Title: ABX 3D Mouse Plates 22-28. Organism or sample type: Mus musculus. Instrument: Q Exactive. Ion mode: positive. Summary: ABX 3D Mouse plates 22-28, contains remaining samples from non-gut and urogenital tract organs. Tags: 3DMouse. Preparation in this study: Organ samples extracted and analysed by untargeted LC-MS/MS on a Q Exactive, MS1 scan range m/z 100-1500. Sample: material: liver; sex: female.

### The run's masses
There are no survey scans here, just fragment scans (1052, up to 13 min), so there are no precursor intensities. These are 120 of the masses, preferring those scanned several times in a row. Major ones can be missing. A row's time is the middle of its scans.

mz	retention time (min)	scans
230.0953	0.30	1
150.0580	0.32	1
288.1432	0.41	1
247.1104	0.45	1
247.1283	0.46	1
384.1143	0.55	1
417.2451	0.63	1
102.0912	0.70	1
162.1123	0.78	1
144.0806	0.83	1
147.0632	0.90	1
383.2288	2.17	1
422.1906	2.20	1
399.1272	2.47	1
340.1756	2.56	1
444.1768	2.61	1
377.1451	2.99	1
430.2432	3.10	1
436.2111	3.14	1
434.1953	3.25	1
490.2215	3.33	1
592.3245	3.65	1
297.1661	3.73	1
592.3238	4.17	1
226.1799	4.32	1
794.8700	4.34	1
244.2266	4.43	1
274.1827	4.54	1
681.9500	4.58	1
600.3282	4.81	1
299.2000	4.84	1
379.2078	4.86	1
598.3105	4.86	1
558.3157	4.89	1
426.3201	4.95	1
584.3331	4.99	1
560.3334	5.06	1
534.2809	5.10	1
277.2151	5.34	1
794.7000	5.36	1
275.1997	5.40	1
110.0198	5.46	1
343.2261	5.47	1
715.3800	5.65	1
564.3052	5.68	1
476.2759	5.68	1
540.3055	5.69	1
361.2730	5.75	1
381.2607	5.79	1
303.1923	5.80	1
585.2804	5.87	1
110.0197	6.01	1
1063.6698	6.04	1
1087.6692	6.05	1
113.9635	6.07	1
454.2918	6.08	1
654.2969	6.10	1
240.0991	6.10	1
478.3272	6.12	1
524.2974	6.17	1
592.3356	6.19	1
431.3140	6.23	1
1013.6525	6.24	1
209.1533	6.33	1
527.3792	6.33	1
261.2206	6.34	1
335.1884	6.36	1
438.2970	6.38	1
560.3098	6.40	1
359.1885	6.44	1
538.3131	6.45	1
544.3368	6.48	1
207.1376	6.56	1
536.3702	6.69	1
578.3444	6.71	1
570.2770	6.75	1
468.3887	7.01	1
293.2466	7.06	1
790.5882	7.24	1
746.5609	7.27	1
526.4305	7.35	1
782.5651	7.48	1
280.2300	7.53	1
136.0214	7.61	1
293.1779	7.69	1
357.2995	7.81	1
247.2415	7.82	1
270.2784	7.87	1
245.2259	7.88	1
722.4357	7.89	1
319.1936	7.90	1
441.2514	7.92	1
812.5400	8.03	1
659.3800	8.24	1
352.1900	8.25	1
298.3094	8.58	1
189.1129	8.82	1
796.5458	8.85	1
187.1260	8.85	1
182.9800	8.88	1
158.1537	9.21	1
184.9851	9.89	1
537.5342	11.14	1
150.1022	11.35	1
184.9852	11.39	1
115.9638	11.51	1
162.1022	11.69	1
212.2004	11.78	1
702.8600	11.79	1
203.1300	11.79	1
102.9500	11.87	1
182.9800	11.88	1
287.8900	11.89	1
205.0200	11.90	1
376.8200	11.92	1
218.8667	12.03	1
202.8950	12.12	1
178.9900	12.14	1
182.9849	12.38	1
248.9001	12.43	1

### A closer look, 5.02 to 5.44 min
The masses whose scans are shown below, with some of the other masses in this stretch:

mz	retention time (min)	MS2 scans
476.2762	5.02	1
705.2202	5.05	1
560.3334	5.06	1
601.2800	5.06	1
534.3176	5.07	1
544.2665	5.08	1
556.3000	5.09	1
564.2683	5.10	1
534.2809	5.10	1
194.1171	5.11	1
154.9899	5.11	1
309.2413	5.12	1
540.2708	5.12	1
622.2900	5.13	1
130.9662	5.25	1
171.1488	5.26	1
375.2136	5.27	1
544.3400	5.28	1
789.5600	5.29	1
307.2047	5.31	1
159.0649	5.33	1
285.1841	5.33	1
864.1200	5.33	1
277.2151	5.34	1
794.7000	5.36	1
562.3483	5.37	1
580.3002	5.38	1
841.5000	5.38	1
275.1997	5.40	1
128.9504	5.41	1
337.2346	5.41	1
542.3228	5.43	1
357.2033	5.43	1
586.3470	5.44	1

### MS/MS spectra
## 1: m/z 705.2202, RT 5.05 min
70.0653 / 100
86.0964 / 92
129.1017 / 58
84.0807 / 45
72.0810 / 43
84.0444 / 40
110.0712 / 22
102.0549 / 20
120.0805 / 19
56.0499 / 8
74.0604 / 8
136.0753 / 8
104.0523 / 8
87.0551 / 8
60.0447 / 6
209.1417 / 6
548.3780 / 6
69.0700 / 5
Small ions: 136.0753 C8H10NO+, 129.1017 C6H13N2O+, 120.0805 C8H10N+, 110.0712 C5H8N3+, 102.0549 C4H8NO2+, 87.0551 C3H7N2O+, 86.0964 C5H12N+, 84.0807 C5H10N+, 84.0444 C4H6NO+, 74.0604 C3H8NO+, 72.0810 C4H10N+, 70.0653 C4H8N+, 69.0700 C5H9+, 60.0447 C2H6NO+, 56.0499 C3H6N+.

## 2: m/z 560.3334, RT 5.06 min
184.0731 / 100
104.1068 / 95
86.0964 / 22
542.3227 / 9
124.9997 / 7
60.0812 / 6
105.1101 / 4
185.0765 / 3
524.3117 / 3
Ion C28H51NO8P+, likely [M+H]+ of C28H50NO8P; structure open. Estimated probability 0.98. Likely class: Glycerophospholipids.
Annotated peaks:
542.3227: C28H49NO7P+
184.0731: C5H15NO4P+
124.9997: C2H6O4P+
104.1068: C5H14NO+
86.0964: C5H12N+
60.0812: C3H10N+

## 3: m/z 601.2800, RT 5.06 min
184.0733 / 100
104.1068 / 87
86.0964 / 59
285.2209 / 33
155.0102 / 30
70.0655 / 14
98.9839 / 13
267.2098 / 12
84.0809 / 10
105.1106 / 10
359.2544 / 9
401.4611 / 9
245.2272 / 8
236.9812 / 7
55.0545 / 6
Small ions: 104.1068 C5H14NO+, 86.0964 C5H12N+, 84.0809 C5H10N+, 70.0655 C4H8N+, 55.0545 C4H7+.

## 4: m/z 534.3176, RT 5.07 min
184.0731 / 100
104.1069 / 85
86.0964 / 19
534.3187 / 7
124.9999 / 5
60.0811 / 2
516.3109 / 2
Likely the lipid PC 18:2 (C26H48NO8P, [M+H]+). Estimated probability 0.88.
Annotated peaks:
534.3187: precursor
184.0731: C5H15NO4P+
124.9999: C2H6O4P+
104.1069: C5H14NO+
86.0964: C5H12N+

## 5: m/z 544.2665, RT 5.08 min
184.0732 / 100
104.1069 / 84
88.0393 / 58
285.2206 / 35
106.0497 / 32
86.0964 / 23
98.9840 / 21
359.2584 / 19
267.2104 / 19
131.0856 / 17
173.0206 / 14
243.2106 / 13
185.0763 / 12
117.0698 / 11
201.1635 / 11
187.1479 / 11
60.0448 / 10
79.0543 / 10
Tentatively the lipid LPS 20:5 (C26H42NO9P, [M+H]+). This scan alone may not settle the call. Estimated probability 0.64.
Annotated peaks:
359.2584: C23H35O3+
285.2206: C20H29O+
267.2104: C20H27+
243.2106: C18H27+
201.1635: C15H21+
187.1479: C14H19+
184.0732: C5H15NO4P+
173.0206: C3H10O6P+
131.0856: C10H11+
117.0698: C9H9+
106.0497: C3H8NO3+
104.1069: C5H14NO+
98.9840: H4O4P+
88.0393: C3H6NO2+
86.0964: C5H12N+
79.0543: C6H7+
60.0448: C2H6NO+

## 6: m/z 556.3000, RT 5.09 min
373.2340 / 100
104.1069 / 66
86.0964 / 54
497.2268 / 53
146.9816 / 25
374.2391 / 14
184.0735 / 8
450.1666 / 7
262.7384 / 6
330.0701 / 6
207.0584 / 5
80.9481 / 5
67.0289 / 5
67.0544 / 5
Comes out with scan 4, and together they fit one molecule, C26H48NO8P, as [M+H]+ there and [M+Na]+ here. That would make the ion C26H48NNaO8P+.
Ranked candidates for C26H48NO8P [M+Na]+:
CCCCCc1oc(CCCCCCC(=O)OCC(O)COP(=O)([O-])OCC[N+](C)(C)C)c(C)c1C (in silico), p=0.12
CCCCCc1oc(CCCCCCC(=O)OC(CO)COP(=O)([O-])OCC[N+](C)(C)C)c(C)c1C (in silico), p=0.05
something else, p=0.83
Annotated peaks:
497.2268: C23H39NaO8P+
330.0701: C11H18NNaO7P+
146.9816: C2H5NaO4P+
104.1069: C5H14NO+
86.0964: C5H12N+
67.0544: C5H7+

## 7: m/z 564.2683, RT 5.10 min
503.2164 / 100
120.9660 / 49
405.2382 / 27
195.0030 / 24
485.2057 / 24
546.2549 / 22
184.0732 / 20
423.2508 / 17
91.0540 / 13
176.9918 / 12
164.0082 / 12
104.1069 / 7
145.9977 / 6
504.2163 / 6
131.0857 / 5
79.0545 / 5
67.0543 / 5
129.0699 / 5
Ion formula probably C27H44NNaO8P+. Estimated probability 0.57.
Annotated peaks:
503.2164: C25H37NaO7P+
195.0030: C3H9NaO6P+
176.9918: C3H7NaO5P+
164.0082: C2H8NNaO4P+
145.9977: C2H6NNaO3P+
131.0857: C10H11+
129.0699: C10H9+
104.1069: C5H14NO+
91.0540: C7H7+
79.0545: C6H7+
67.0543: C5H7+

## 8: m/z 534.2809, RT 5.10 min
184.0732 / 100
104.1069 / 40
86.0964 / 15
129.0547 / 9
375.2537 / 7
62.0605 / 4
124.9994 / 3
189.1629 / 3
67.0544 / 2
Tentative formulas, best first: C25H45NO9P+, score 0.79. If right, neutral C25H44NO9P, [M+H]+. Assuming C25H45NO9P+: fragment formulas: 375.2537 C23H35O4+, 184.0732 C5H15NO4P+, 129.0547 C6H9O3+, 104.1069 C5H14NO+, 86.0964 C5H12N+.

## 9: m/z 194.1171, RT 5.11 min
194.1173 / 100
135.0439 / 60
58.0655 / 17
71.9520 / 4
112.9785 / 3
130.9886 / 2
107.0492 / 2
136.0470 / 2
Tentatively (4-carboxyphenyl)methyl-trimethylazanium, C[N+](C)(C)Cc1ccc(C(=O)O)cc1 (C11H16NO2, [M]+). Estimated probability 0.57.
Ranked candidates for C11H16NO2 [M]+:
(4-carboxyphenyl)methyl-trimethylazanium, C[N+](C)(C)Cc1ccc(C(=O)O)cc1, p=0.57
(3-carboxyphenyl)methyl-trimethylazanium, C[N+](C)(C)Cc1cccc(C(=O)O)c1, p=0.06
something else, p=0.37
Annotated peaks:
194.1173: precursor
135.0439: C8H7O2+
58.0655: C3H8N+

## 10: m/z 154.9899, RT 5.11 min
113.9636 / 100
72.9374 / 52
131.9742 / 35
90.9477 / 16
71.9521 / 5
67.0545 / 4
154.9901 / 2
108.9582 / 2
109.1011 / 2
Reads as inorganic or metal-containing ion. Estimated probability 0.80.

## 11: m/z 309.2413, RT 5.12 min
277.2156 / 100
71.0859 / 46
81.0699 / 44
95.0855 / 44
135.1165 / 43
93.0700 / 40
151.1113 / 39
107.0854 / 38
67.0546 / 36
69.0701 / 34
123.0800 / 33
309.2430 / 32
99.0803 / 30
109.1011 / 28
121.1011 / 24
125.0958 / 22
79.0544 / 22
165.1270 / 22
Tentatively the lipid FA 18:3;O methyl ester (C19H32O3, [M+H]+). Estimated probability 0.62.
Annotated peaks:
309.2430: precursor
277.2156: C18H29O2+
165.1270: C11H17O+
151.1113: C10H15O+
135.1165: C10H15+
125.0958: C8H13O+
123.0800: C8H11O+
121.1011: C9H13+
109.1011: C8H13+
107.0854: C8H11+
99.0803: C6H11O+
95.0855: C7H11+
93.0700: C7H9+
81.0699: C6H9+
79.0544: C6H7+
71.0859: C5H11+
69.0701: C5H9+
67.0546: C5H7+

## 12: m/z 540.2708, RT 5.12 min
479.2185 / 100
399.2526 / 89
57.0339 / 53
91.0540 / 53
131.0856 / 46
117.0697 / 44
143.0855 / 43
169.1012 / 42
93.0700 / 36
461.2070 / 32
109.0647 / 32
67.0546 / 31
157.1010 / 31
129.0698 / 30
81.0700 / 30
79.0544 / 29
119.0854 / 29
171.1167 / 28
Ion formula probably C26H42N3O7S+. This spectrum alone may not be enough to confirm it. Estimated probability 0.56.
Annotated peaks:
171.1167: C13H15+
169.1012: C13H13+
157.1010: C12H13+
143.0855: C11H11+
131.0856: C10H11+
129.0698: C10H9+
119.0854: C9H11+
117.0697: C9H9+
109.0647: C7H9O+
93.0700: C7H9+
91.0540: C7H7+
81.0700: C6H9+
79.0544: C6H7+
67.0546: C5H7+
57.0339: C3H5O+

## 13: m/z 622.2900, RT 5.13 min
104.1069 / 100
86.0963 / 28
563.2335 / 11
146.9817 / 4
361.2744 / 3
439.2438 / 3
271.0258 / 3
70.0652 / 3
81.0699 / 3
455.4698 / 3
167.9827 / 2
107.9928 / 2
Small ions: 104.1069 C5H14NO+, 86.0963 C5H12N+.

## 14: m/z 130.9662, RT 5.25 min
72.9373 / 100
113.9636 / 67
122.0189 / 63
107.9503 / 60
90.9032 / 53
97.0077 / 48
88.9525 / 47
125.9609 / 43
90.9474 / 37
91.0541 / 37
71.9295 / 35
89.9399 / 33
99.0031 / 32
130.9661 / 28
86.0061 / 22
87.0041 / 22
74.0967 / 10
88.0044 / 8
Probably not a sample metabolite as such: iron adduct ion, FeC2H5NO2+. Estimated probability 0.97.

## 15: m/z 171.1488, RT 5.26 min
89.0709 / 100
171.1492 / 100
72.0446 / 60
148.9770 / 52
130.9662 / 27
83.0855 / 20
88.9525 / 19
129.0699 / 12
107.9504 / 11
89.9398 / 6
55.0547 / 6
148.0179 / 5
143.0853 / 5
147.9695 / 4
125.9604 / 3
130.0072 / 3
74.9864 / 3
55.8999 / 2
Tentatively 3-Cyclohexyl-1,1-dimethylurea, CN(C)C(=O)NC1CCCCC1 (C9H18N2O, [M+H]+). Estimated probability 0.59.
Ranked candidates for C9H18N2O [M+H]+:
3-Cyclohexyl-1,1-dimethylurea, CN(C)C(=O)NC1CCCCC1, p=0.59
something else, p=0.41
Annotated peaks:
171.1492: precursor
89.0709: C3H9N2O+
83.0855: C6H11+
72.0446: C3H6NO+
55.0547: C4H7+

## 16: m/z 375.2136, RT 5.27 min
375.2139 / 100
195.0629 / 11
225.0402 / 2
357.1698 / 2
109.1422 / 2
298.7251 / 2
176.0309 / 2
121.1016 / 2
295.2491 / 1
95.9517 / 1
Ion formula probably C20H32NaO5+. Estimated probability 0.87.
Annotated peaks:
375.2139: precursor
195.0629: C8H12NaO4+
121.1016: C9H13+

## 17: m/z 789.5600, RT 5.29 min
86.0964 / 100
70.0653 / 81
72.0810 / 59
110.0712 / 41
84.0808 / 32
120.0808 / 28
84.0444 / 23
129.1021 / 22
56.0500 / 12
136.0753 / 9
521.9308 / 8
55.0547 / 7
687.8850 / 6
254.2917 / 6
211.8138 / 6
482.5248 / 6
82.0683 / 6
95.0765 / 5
Small ions: 136.0753 C8H10NO+, 129.1021 C6H13N2O+, 120.0808 C8H10N+, 110.0712 C5H8N3+, 86.0964 C5H12N+, 84.0808 C5H10N+, 84.0444 C4H6NO+, 72.0810 C4H10N+, 70.0653 C4H8N+, 56.0500 C3H6N+, 55.0547 C4H7+.

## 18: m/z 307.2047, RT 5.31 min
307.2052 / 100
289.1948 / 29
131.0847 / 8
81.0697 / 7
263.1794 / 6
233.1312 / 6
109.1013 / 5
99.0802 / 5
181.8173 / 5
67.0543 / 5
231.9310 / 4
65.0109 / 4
Ion formula probably C22H27O+. Estimated probability 0.50.
Annotated peaks:
307.2052: precursor
289.1948: C22H25+
263.1794: C20H23+
131.0847: C10H11+
109.1013: C8H13+
99.0802: C6H11O+
81.0697: C6H9+
67.0543: C5H7+

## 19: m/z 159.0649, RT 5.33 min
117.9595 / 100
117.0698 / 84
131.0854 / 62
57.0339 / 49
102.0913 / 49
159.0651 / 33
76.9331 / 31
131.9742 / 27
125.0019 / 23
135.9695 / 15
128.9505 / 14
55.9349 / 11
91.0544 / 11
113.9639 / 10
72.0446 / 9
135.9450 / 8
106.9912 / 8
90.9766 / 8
Ion formula probably C7H11O4+. This scan alone may not settle the call.

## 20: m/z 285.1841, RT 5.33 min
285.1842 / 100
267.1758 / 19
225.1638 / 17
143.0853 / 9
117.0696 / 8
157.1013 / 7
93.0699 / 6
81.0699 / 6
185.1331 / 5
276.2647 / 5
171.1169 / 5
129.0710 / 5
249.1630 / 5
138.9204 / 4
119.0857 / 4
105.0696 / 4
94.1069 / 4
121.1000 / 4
Ion formula C19H25O2+; adduct and structure open. Estimated probability 0.94.
Ranked candidates for C19H24O2 [M+H]+:
Androsta-4,6-diene-3,17-dione, CC12CCC3C(C=CC4=CC(=O)CCC43C)C1CCC2=O, p=0.28
CC12CCC3C(CCC45CC(=O)C=CC34C5)C1CCC2=O, p=0.16
CC12CCC3C(C=CC45CC(=O)CCC34C5)C1CCC2=O, p=0.10
something else, p=0.46
Annotated peaks:
285.1842: precursor
249.1630: C19H21+
225.1638: C17H21+
185.1331: C14H17+
171.1169: C13H15+
157.1013: C12H13+
143.0853: C11H11+
119.0857: C9H11+
117.0696: C9H9+
105.0696: C8H9+
93.0699: C7H9+
81.0699: C6H9+

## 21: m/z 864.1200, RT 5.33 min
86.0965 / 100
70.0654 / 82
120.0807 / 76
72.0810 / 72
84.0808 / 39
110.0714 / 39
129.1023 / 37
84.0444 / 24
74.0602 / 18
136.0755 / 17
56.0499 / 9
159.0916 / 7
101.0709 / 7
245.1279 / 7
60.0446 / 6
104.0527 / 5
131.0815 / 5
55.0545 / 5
Small ions: 159.0916 C10H11N2+, 136.0755 C8H10NO+, 131.0815 C5H11N2O2+, 129.1023 C6H13N2O+, 120.0807 C8H10N+, 110.0714 C5H8N3+, 101.0709 C4H9N2O+, 86.0965 C5H12N+, 84.0808 C5H10N+, 84.0444 C4H6NO+, 74.0602 C3H8NO+, 72.0810 C4H10N+, 70.0654 C4H8N+, 60.0446 C2H6NO+, 56.0499 C3H6N+, 55.0545 C4H7+.

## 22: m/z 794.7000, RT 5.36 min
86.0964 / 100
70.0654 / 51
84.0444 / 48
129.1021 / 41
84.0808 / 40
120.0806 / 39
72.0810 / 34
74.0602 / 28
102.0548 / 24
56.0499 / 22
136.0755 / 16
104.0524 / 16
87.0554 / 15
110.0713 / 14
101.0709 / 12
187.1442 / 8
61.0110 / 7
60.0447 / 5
Small ions: 136.0755 C8H10NO+, 129.1021 C6H13N2O+, 120.0806 C8H10N+, 110.0713 C5H8N3+, 102.0548 C4H8NO2+, 101.0709 C4H9N2O+, 87.0554 C3H7N2O+, 86.0964 C5H12N+, 84.0808 C5H10N+, 84.0444 C4H6NO+, 74.0602 C3H8NO+, 72.0810 C4H10N+, 70.0654 C4H8N+, 56.0499 C3H6N+.

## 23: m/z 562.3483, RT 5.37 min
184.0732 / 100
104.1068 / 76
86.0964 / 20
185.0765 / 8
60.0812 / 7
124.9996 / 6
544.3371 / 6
Likely the lipid PC 20:2 (C28H52NO8P, [M+H]+). Estimated probability 0.83.
Annotated peaks:
544.3371: C28H51NO7P+
184.0732: C5H15NO4P+
124.9996: C2H6O4P+
104.1068: C5H14NO+
86.0964: C5H12N+
60.0812: C3H10N+

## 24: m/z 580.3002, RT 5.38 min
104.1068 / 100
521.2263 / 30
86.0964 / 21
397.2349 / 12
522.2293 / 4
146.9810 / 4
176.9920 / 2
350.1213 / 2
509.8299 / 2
Ion C28H48NNaO8P+, likely [M+Na]+ of C28H48NO8P; structure open. Estimated probability 0.88. Likely class: Glycerophospholipids.
Annotated peaks:
521.2263: C25H39NaO8P+
104.1068: C5H14NO+
86.0964: C5H12N+

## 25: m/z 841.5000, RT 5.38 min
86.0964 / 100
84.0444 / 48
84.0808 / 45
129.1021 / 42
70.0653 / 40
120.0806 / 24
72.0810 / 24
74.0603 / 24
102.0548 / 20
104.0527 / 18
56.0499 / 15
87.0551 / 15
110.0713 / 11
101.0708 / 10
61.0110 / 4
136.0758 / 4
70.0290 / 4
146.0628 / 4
Small ions: 129.1021 C6H13N2O+, 120.0806 C8H10N+, 110.0713 C5H8N3+, 102.0548 C4H8NO2+, 101.0708 C4H9N2O+, 87.0551 C3H7N2O+, 86.0964 C5H12N+, 84.0808 C5H10N+, 84.0444 C4H6NO+, 74.0603 C3H8NO+, 72.0810 C4H10N+, 70.0653 C4H8N+, 56.0499 C3H6N+.

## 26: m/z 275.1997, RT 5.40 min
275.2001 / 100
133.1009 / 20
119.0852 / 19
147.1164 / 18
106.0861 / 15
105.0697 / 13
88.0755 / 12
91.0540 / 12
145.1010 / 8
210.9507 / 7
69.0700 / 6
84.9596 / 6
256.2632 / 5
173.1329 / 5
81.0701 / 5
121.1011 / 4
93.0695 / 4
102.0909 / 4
Small ions: 173.1329 C13H17+, 147.1164 C11H15+, 145.1010 C11H13+, 133.1009 C10H13+, 121.1011 C9H13+, 119.0852 C9H11+, 105.0697 C8H9+, 93.0695 C7H9+, 91.0540 C7H7+, 81.0701 C6H9+, 69.0700 C5H9+.

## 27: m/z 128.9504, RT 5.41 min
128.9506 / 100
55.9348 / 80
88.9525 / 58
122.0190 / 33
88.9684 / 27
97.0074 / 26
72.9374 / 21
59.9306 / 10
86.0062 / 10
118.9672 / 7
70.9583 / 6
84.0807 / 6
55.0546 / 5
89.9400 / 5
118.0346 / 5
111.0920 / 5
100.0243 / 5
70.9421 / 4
Reads as inorganic or metal-containing ion. Estimated probability 0.80.

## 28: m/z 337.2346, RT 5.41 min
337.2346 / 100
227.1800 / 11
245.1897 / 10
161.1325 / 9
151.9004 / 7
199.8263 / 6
Ion formula probably C18H34NaO4+. Estimated probability 0.51.
Ranked candidates for C18H34O4 [M+Na]+:
Dibutyl sebacate, CCCCOC(=O)CCCCCCCCC(=O)OCCCC, p=0.32
9-(7-methyloctoxy)-9-oxononanoic acid, CC(C)CCCCCCOC(=O)CCCCCCCC(=O)O, p=0.03
something else, p=0.65
Annotated peaks:
337.2346: precursor
245.1897: C17H25O+
227.1800: C17H23+
161.1325: C12H17+

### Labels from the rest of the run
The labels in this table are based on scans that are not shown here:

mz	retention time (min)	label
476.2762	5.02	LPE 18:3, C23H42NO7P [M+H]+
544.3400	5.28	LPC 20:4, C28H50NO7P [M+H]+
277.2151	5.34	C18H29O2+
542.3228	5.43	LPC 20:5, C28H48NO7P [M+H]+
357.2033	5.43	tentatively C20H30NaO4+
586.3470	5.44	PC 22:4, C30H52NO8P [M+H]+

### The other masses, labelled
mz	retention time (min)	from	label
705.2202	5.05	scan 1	unlabelled
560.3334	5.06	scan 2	probably C28H50NO8P [M+H]+
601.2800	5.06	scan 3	unlabelled
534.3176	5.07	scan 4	likely PC 18:2, C26H48NO8P [M+H]+
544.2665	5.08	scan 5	tentatively LPS 20:5, C26H42NO9P [M+H]+
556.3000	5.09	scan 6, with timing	probably [M+Na]+ of the molecule that gives 534.3176 (likely PC 18:2)
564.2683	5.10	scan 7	tentatively C27H44NNaO8P+
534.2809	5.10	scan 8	unlabelled
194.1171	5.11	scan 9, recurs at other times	tentatively (4-carboxyphenyl)methyl-trimethylazanium, C11H16NO2 [M]+, usually a lab contaminant (perhaps background, or a peak's tail)
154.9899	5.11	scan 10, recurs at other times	probably an inorganic or metal-containing ion (perhaps background, or a peak's tail)
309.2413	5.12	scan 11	tentatively FA 18:3;O methyl ester, C19H32O3 [M+H]+
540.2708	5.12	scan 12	tentatively C26H42N3O7S+
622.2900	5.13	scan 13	unlabelled
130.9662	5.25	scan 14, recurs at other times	probably an iron adduct ion (perhaps background, or a peak's tail)
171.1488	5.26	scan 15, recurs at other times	tentatively 3-Cyclohexyl-1,1-dimethylurea, C9H18N2O [M+H]+ (perhaps background, or a peak's tail)
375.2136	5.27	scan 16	tentatively C20H32NaO5+
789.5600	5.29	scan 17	unlabelled
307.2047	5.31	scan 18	tentatively C22H27O+
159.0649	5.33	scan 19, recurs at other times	tentatively C7H11O4+ (perhaps background, or a peak's tail)
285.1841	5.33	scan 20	C19H25O2+
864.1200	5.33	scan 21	unlabelled
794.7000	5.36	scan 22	unlabelled
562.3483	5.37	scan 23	likely PC 20:2, C28H52NO8P [M+H]+
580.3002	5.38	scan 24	probably C28H48NO8P [M+Na]+
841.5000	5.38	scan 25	unlabelled
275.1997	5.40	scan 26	unlabelled
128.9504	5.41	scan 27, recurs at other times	probably an inorganic or metal-containing ion (perhaps background, or a peak's tail)
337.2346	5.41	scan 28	tentatively C18H34NaO4+

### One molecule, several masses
- At 5.07 min, 2 masses probably come from one molecule, likely PC 18:2 (C26H48NO8P): 534.3176 [M+H]+ and 556.3000 [M+Na]+.